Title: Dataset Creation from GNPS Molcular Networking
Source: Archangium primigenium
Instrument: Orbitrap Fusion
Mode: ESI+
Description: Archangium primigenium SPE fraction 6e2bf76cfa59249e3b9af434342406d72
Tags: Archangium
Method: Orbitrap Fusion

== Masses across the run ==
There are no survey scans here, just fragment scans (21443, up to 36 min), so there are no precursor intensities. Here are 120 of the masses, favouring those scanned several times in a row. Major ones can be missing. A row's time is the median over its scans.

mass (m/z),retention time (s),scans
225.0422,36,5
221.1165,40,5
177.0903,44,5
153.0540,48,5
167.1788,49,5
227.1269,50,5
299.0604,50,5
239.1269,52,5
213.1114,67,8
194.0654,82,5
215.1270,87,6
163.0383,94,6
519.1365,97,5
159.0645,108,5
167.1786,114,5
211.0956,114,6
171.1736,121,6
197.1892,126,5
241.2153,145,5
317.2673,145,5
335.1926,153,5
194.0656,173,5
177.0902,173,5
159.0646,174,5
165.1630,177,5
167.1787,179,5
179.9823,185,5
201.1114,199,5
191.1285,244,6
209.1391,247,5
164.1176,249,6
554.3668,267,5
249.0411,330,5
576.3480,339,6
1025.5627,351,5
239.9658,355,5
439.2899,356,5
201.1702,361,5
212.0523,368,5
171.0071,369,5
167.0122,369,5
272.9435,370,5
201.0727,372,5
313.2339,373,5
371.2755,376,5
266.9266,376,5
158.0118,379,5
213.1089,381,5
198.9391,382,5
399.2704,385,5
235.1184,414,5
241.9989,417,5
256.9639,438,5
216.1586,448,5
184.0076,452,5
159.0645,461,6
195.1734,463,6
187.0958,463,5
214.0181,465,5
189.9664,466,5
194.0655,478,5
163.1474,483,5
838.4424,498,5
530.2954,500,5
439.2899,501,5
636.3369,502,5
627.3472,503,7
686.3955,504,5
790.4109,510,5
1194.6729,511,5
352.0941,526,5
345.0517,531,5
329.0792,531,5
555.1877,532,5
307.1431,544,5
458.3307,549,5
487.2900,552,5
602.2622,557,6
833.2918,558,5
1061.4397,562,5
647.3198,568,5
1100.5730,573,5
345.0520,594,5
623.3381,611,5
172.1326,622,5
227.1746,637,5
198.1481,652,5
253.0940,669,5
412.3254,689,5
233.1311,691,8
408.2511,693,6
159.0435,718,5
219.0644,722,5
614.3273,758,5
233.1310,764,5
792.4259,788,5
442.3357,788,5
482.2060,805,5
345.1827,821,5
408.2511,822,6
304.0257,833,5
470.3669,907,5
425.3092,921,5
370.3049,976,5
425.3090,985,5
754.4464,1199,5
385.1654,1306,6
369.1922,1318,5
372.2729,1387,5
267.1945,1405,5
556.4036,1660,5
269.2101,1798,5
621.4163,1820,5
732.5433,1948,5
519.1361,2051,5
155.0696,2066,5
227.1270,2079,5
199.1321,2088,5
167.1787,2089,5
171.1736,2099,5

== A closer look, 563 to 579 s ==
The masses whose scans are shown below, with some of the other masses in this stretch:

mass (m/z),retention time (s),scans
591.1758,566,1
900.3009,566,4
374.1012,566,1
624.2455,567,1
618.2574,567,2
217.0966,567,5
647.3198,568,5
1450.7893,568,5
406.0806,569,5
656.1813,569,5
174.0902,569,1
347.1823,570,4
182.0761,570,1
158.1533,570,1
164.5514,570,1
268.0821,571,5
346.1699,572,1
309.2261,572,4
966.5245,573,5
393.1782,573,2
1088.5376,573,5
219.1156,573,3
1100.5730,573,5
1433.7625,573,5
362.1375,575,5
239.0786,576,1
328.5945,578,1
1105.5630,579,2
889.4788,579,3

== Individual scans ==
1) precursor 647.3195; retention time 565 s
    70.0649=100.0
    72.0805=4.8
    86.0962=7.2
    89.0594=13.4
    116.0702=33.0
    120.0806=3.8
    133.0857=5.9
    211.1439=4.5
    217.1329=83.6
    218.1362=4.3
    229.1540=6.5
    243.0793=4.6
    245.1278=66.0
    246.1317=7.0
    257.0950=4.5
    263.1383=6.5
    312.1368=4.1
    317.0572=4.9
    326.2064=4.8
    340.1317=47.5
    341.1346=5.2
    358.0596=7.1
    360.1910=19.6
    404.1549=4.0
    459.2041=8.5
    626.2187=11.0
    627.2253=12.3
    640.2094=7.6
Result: Ion C31H47N6O7S+, likely [M+NH4]+ of C31H43N5O7S; structure open.
Peak formulas, by exact mass: m/z 459.2041 C23H31N4O4S+; m/z 404.1549 C18H22N5O6+; m/z 360.1910 C19H26N3O4+; m/z 358.0596 C15H12N5O4S+; m/z 326.2064 C16H28N3O4+; m/z 263.1383 C14H19N2O3+; m/z 245.1278 C14H17N2O2+; m/z 229.1540 C11H21N2O3+; m/z 217.1329 C13H17N2O+; m/z 211.1439 C11H19N2O2+; m/z 116.0702 C5H10NO2+; m/z 86.0962 C5H12N+; m/z 72.0805 C4H10N+; m/z 70.0649 C4H8N+

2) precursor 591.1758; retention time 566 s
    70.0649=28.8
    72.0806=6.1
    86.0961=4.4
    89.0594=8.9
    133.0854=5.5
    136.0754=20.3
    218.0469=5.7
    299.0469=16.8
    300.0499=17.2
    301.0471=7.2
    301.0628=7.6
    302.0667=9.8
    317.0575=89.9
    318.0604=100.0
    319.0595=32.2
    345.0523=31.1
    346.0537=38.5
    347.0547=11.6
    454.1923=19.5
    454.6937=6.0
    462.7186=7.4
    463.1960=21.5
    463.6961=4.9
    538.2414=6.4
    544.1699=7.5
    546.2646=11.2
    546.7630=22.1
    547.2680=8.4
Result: By mass alone: 136.0754 C8H10NO+, 133.0854 C6H13O3+, 89.0594 C4H9O2+, 72.0806 C4H10N+, 70.0649 C4H8N+. Often a marker: 136.0754 (tyrosine immonium), 70.0649 (proline immonium); isomers are possible.

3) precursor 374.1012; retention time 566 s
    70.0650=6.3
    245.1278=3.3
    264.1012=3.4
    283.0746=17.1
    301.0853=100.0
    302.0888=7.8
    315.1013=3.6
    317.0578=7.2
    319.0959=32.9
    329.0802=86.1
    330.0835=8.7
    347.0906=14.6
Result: Mass differences fit HCN to 347.0906, CH3NO to 329.0802. Candidate ion formulas, none certain: C22H16NO5+ 0.72. Under C22H16NO5+: fragment formulas: 347.0906 C21H15O5+, 329.0802 C21H13O4+, 319.0959 C20H15O4+, 301.0853 C20H13O3+, 283.0746 C20H11O2+.

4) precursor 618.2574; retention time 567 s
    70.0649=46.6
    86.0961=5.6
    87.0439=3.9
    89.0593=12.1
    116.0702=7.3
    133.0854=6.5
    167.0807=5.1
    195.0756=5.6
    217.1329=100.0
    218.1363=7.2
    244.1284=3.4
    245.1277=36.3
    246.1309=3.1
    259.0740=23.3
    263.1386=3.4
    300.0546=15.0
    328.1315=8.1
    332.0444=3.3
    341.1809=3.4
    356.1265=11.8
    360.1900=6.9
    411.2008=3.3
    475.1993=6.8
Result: Ion C29H40N5O8S+, likely [M+H]+ of C29H39N5O8S; structure open. Class: Polypeptides.
Peak formulas, by exact mass: m/z 475.1993 C23H31N4O5S+; m/z 356.1265 C15H22N3O5S+; m/z 245.1277 C14H17N2O2+; m/z 217.1329 C13H17N2O+; m/z 195.0756 C9H11N2O3+; m/z 167.0807 C8H11N2O2+; m/z 116.0702 C5H10NO2+; m/z 86.0961 C5H12N+; m/z 70.0649 C4H8N+

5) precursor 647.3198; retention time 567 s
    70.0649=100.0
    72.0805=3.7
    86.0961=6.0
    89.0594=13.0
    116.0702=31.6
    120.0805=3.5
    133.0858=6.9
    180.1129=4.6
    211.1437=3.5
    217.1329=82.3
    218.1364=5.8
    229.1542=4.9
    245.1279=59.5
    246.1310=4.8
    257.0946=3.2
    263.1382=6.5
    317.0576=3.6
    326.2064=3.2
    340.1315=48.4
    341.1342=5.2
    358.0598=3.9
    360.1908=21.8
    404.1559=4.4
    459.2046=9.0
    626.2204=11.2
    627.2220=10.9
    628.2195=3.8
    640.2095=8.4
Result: Ion C31H47N6O7S+, likely [M+NH4]+ of C31H43N5O7S; structure open.
Peak formulas, by exact mass: m/z 459.2046 C23H31N4O4S+; m/z 404.1559 C18H22N5O6+; m/z 263.1382 C14H19N2O3+; m/z 245.1279 C14H17N2O2+; m/z 229.1542 C11H21N2O3+; m/z 217.1329 C13H17N2O+; m/z 180.1129 C9H14N3O+; m/z 116.0702 C5H10NO2+; m/z 86.0961 C5H12N+; m/z 70.0649 C4H8N+

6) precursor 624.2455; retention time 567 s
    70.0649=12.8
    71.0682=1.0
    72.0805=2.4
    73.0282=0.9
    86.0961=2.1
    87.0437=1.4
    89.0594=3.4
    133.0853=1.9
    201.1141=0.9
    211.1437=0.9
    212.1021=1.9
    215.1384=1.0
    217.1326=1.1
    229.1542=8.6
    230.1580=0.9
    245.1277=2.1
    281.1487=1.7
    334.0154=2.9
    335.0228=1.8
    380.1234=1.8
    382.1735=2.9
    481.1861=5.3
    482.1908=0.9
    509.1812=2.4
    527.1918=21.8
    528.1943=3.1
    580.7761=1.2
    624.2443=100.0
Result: Ion C29H39N5NaO7S+, likely [M+Na]+ of C29H39N5O7S; structure open.
Peak formulas, by exact mass: m/z 624.2443 precursor; m/z 527.1918 C24H32N4NaO6S+ loss of C5H7NO; m/z 509.1812 C24H30N4NaO5S+; m/z 481.1861 C23H30N4NaO4S+; m/z 382.1735 C13H28N5O6S+; m/z 281.1487 C14H21N2O4+; m/z 229.1542 C11H21N2O3+; m/z 217.1326 C13H17N2O+; m/z 215.1384 C10H19N2O3+; m/z 212.1021 C9H14N3O3+; m/z 211.1437 C11H19N2O2+; m/z 201.1141 C6H18N4NaS+; m/z 87.0437 C4H7O2+; m/z 86.0961 C5H12N+; m/z 72.0805 C4H10N+; m/z 70.0649 C4H8N+

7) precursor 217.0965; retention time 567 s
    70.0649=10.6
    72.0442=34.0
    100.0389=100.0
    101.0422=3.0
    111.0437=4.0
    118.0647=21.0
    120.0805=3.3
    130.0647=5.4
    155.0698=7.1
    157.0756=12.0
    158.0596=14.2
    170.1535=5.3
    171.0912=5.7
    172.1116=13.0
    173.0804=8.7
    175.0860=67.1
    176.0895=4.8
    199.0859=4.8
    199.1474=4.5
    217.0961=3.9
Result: Tentatively N-Acetyl-beta-oxotryptamine, CC(=O)NCC(=O)c1c[nH]c2ccccc12 (C12H12N2O2, [M+H]+). Class: Indoles and derivatives.
Chance of each structure for C12H12N2O2 [M+H]+: N-Acetyl-beta-oxotryptamine, CC(=O)NCC(=O)c1c[nH]c2ccccc12 (55%); other (45%)
Peak formulas, by exact mass: m/z 217.0961 precursor; m/z 199.0859 C12H11N2O+ loss of H2O; m/z 175.0860 C10H11N2O+ loss of C2H2O; m/z 171.0912 C11H11N2+ loss of CH2O2; m/z 158.0596 C10H8NO+ loss of C2H5NO; m/z 157.0756 C10H9N2+ loss of C2H4O2; m/z 130.0647 C9H8N+ loss of C3H5NO2; m/z 118.0647 C8H8N+ loss of C4H5NO2; m/z 111.0437 C6H7O2+; m/z 100.0389 C4H6NO2+; m/z 72.0442 C3H6NO+; m/z 70.0649 C4H8N+

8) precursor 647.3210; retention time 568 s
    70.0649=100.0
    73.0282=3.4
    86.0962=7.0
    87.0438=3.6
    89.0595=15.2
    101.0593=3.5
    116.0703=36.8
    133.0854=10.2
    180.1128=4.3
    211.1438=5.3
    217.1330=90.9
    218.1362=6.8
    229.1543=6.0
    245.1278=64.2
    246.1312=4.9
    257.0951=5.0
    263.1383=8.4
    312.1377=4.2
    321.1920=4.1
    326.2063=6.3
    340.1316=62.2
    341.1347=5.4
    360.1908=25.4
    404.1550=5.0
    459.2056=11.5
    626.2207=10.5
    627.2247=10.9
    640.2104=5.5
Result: Ion C31H47N6O7S+, likely [M+NH4]+ of C31H43N5O7S; structure open.
Peak formulas, by exact mass: m/z 404.1550 C18H22N5O6+; m/z 326.2063 C16H28N3O4+; m/z 263.1383 C14H19N2O3+; m/z 245.1278 C14H17N2O2+; m/z 229.1543 C11H21N2O3+; m/z 217.1330 C13H17N2O+; m/z 211.1438 C11H19N2O2+; m/z 180.1128 C9H14N3O+; m/z 116.0703 C5H10NO2+; m/z 86.0962 C5H12N+; m/z 70.0649 C4H8N+

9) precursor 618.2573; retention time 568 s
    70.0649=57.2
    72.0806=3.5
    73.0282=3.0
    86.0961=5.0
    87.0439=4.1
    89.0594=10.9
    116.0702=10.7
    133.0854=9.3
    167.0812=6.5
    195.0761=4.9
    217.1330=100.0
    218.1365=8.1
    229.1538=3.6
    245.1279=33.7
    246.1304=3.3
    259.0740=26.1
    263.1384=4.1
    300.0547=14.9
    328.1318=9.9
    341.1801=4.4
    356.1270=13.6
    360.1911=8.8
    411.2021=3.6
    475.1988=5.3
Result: Ion C29H40N5O8S+, likely [M+H]+ of C29H39N5O8S; structure open.
Peak formulas, by exact mass: m/z 475.1988 C23H31N4O5S+; m/z 360.1911 C19H26N3O4+; m/z 356.1270 C15H22N3O5S+; m/z 341.1801 C15H25N4O5+; m/z 263.1384 C14H19N2O3+; m/z 245.1279 C14H17N2O2+; m/z 217.1330 C13H17N2O+; m/z 195.0761 C9H11N2O3+; m/z 167.0812 C8H11N2O2+; m/z 116.0702 C5H10NO2+; m/z 87.0439 C4H7O2+; m/z 86.0961 C5H12N+; m/z 70.0649 C4H8N+

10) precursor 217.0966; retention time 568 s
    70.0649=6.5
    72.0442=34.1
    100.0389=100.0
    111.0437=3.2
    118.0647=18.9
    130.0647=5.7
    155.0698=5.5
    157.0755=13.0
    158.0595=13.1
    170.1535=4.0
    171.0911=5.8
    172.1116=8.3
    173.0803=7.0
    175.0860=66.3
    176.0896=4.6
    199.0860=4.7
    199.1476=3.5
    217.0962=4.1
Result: Ion C12H13N2O2+, likely [M+H]+ of C12H12N2O2; structure open.
Chance of each structure for C12H12N2O2 [M+H]+: N-Acetyl-beta-oxotryptamine, CC(=O)NCC(=O)c1c[nH]c2ccccc12 (51%); C#Cc1ccccc1NC(=O)CNC(C)=O (in silico) (5%); other (44%)
Peak formulas, by exact mass: m/z 217.0962 precursor; m/z 199.0860 C12H11N2O+ loss of H2O; m/z 175.0860 C10H11N2O+ loss of C2H2O; m/z 171.0911 C11H11N2+ loss of CH2O2; m/z 158.0595 C10H8NO+ loss of C2H5NO; m/z 157.0755 C10H9N2+ loss of C2H4O2; m/z 130.0647 C9H8N+ loss of C3H5NO2; m/z 118.0647 C8H8N+ loss of C4H5NO2; m/z 100.0389 C4H6NO2+; m/z 72.0442 C3H6NO+; m/z 70.0649 C4H8N+

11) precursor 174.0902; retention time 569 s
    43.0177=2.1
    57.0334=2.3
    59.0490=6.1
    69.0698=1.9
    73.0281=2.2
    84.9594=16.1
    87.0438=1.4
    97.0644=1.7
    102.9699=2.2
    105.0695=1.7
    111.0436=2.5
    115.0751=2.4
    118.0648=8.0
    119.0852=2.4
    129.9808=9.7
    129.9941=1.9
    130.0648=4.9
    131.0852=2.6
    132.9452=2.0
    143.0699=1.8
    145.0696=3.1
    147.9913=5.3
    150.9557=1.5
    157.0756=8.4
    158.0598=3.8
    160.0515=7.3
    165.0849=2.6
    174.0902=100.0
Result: Mass differences fit HNCO to 131.0852. By mass alone: 143.0699 C7H11O3+, 131.0852 C10H11+, 130.0648 C9H8N+, 119.0852 C9H11+, 118.0648 C8H8N+, 115.0751 C6H11O2+, 105.0695 C8H9+, 97.0644 C6H9O+, 69.0698 C5H9+, 59.0490 C3H7O+, 57.0334 C3H5O+, 43.0177 C2H3O+. Often a marker: 130.0648 (indole methylene); isomers are possible.

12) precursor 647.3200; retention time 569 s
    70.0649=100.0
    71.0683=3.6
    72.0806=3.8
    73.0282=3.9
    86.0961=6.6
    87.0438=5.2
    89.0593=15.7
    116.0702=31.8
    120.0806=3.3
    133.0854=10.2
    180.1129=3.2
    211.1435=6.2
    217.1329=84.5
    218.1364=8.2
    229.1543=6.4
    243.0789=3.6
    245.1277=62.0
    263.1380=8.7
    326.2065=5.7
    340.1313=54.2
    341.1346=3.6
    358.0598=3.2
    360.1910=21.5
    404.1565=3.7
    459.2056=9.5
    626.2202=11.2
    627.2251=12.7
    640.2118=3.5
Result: Ion C31H47N6O7S+, likely [M+NH4]+ of C31H43N5O7S; structure open.
Peak formulas, by exact mass: m/z 360.1910 C19H26N3O4+; m/z 326.2065 C16H28N3O4+; m/z 263.1380 C14H19N2O3+; m/z 245.1277 C14H17N2O2+; m/z 229.1543 C11H21N2O3+; m/z 217.1329 C13H17N2O+; m/z 211.1435 C11H19N2O2+; m/z 116.0702 C5H10NO2+; m/z 87.0438 C4H7O2+; m/z 86.0961 C5H12N+; m/z 70.0649 C4H8N+

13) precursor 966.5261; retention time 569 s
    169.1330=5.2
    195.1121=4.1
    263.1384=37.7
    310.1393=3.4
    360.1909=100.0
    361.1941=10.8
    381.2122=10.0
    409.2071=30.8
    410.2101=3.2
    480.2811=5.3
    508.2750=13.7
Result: Ion C48H72N9O12+, likely [M+H]+ of C48H71N9O12; structure open.
Peak formulas, by exact mass: m/z 263.1384 C14H19N2O3+; m/z 195.1121 C10H15N2O2+; m/z 169.1330 C9H17N2O+

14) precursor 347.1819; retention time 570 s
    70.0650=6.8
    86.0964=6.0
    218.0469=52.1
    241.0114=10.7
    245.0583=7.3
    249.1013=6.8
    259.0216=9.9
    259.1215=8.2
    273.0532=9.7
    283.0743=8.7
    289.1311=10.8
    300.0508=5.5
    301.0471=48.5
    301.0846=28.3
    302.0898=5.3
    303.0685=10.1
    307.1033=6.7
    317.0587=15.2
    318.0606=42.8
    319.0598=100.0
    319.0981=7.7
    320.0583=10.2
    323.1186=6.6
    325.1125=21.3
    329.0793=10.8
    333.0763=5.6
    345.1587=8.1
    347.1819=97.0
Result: Tentative composition C15H32KO6+. Another ion of the same compound would help confirm this. Some main peaks are unassigned, so the spectrum may be mixed.

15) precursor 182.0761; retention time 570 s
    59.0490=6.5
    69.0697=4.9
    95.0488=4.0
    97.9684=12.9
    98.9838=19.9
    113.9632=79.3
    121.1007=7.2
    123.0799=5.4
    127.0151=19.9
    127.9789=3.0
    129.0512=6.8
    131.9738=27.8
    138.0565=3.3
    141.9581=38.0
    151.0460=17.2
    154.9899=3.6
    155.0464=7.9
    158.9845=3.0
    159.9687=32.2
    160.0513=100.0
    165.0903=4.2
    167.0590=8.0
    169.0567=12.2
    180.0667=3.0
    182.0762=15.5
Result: By mass alone: 123.0799 C8H11O+, 121.1007 C9H13+.

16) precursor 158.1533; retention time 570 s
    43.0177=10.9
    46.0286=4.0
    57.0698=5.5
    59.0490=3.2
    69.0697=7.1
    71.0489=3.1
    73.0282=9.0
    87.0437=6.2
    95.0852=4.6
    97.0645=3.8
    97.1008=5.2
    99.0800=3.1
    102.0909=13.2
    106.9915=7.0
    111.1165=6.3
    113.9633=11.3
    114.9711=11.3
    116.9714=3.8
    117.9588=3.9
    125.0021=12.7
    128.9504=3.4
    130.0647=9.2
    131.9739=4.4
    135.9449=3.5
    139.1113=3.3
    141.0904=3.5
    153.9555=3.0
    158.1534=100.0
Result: Ion C9H20NO+, likely [M+H]+ of C9H19NO; structure open.

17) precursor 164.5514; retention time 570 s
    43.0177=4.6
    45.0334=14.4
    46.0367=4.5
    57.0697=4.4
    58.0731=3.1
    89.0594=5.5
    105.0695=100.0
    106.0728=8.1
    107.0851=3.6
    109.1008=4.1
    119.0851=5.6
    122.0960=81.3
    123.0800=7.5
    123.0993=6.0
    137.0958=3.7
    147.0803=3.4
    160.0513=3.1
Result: Not annotated.

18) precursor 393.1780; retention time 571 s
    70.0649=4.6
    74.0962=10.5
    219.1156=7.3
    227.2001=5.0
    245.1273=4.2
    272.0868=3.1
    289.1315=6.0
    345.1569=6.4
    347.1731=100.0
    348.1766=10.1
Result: Mass differences fit CH2O2 to 347.1731. By mass alone: 74.0962 C4H12N+. Candidate ion formulas, none certain: C15H29N4O6S+ 0.15.

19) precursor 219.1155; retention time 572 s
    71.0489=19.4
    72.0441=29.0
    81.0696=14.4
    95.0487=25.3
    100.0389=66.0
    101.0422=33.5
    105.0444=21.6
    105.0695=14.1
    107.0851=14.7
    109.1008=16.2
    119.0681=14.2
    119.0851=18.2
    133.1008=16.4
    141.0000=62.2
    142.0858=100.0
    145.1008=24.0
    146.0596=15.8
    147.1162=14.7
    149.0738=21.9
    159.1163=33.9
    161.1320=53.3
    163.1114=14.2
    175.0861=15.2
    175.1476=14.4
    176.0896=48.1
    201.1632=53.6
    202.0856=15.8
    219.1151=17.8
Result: Tentative composition C9H19N2O2S+. This spectrum alone may not be enough to confirm it.
Chance of each structure for C9H18N2O2S [M+H]+: N-[3-oxo-3-(2-sulfanylethylamino)propyl]butanamide, CCCC(=O)NCCC(=O)NCCS (37%); other (63%)
Peak formulas, by exact mass: m/z 219.1151 precursor; m/z 149.0738 C5H13N2OS+ loss of C4H6O; m/z 142.0858 C7H12NO2+ loss of C2H7NS; m/z 119.0851 C9H11+; m/z 109.1008 C8H13+; m/z 107.0851 C8H11+; m/z 105.0695 C8H9+; m/z 105.0444 C6H5N2+; m/z 101.0422 C5H9S+; m/z 100.0389 C4H6NO2+; m/z 95.0487 C6H7O+; m/z 81.0696 C6H9+; m/z 72.0441 C3H6NO+; m/z 71.0489 C4H7O+

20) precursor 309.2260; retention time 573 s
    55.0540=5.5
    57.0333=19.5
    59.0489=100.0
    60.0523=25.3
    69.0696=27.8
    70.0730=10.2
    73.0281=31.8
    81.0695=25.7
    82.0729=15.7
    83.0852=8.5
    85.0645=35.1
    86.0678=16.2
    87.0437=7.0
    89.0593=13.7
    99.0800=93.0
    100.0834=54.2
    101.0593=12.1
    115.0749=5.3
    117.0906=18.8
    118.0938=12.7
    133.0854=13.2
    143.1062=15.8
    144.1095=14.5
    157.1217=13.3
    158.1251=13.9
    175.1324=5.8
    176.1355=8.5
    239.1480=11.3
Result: Ion C15H33O6+, likely [M+H]+ of C15H32O6; structure open.
Chance of each structure for C15H32O6 [M+H]+: PPG (5), CC(O)COC(C)COC(C)COC(C)COC(C)CO (13%); other (87%)
Peak formulas, by exact mass: m/z 239.1480 C10H23O6+ loss of C5H10; m/z 175.1324 C9H19O3+; m/z 157.1217 C9H17O2+; m/z 143.1062 C8H15O2+; m/z 133.0854 C6H13O3+; m/z 117.0906 C6H13O2+; m/z 115.0749 C6H11O2+; m/z 101.0593 C5H9O2+; m/z 99.0800 C6H11O+; m/z 89.0593 C4H9O2+; m/z 87.0437 C4H7O2+; m/z 85.0645 C5H9O+; m/z 83.0852 C6H11+; m/z 81.0695 C6H9+; m/z 73.0281 C3H5O2+; m/z 69.0696 C5H9+; m/z 59.0489 C3H7O+; m/z 57.0333 C3H5O+; m/z 55.0540 C4H7+

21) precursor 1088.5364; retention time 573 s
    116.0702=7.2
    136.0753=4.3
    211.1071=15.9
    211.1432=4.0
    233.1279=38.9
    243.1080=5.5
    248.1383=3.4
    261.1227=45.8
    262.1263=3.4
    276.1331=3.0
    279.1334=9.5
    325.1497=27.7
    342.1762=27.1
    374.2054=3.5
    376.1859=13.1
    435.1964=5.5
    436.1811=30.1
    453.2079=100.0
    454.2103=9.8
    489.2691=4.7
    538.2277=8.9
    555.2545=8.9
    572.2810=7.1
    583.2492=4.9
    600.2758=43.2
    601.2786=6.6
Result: Tentative composition C53H74N11O14+.
Peak formulas, by exact mass: m/z 342.1762 C14H24N5O5+; m/z 325.1497 C14H21N4O5+; m/z 261.1227 C14H17N2O3+; m/z 243.1080 C9H15N4O4+; m/z 233.1279 C13H17N2O2+; m/z 211.1432 C11H19N2O2+; m/z 211.1071 C10H15N2O3+; m/z 136.0753 C8H10NO+; m/z 116.0702 C5H10NO2+

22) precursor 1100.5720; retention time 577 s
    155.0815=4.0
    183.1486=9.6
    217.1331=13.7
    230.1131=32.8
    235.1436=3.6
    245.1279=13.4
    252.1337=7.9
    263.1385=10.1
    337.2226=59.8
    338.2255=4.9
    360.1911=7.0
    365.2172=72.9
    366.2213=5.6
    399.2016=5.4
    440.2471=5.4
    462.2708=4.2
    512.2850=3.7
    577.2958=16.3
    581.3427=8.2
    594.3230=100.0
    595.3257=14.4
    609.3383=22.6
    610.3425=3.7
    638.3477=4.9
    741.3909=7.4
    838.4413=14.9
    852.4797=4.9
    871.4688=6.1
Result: The ion is C55H78N11O13+.
Peak formulas, by exact mass: m/z 852.4797 C39H66N9O12+; m/z 462.2708 C24H32N9O+; m/z 440.2471 C19H38NO10+; m/z 337.2226 C17H29N4O3+; m/z 263.1385 C14H19N2O3+; m/z 252.1337 C12H18N3O3+; m/z 245.1279 C14H17N2O2+; m/z 217.1331 C13H17N2O+; m/z 183.1486 C10H19N2O+

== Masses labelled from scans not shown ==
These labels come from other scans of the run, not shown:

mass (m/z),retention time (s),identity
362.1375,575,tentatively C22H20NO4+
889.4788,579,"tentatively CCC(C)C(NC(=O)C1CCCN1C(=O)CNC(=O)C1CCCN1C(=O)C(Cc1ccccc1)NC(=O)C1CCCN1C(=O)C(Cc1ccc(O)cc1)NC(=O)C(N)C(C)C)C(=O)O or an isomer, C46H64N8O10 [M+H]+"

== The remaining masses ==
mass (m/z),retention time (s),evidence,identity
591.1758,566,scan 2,unassigned
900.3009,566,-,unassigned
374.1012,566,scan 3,unassigned
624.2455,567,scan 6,probably C29H39N5O7S [M+Na]+
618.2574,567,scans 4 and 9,probably C29H39N5O8S [M+H]+
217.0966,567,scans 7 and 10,"tentatively N-Acetyl-beta-oxotryptamine, C12H12N2O2 [M+H]+"
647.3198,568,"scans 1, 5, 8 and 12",probably C31H43N5O7S [M+NH4]+
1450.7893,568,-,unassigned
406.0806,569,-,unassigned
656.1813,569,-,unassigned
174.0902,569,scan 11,unassigned
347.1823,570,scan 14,tentatively C15H32KO6+ (the spectrum may be mixed)
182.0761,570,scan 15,unassigned
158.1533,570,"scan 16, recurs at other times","probably C9H19NO [M+H]+ (perhaps background, or a peak's tail)"
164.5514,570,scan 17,unassigned
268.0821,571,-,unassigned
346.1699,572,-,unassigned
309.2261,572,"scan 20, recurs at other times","probably C15H32O6 [M+H]+ (perhaps background, or a peak's tail)"
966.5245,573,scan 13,probably C48H71N9O12 [M+H]+
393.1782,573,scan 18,unassigned
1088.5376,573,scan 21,tentatively C53H74N11O14+
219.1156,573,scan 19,tentatively C9H19N2O2S+
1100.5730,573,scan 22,C55H78N11O13+
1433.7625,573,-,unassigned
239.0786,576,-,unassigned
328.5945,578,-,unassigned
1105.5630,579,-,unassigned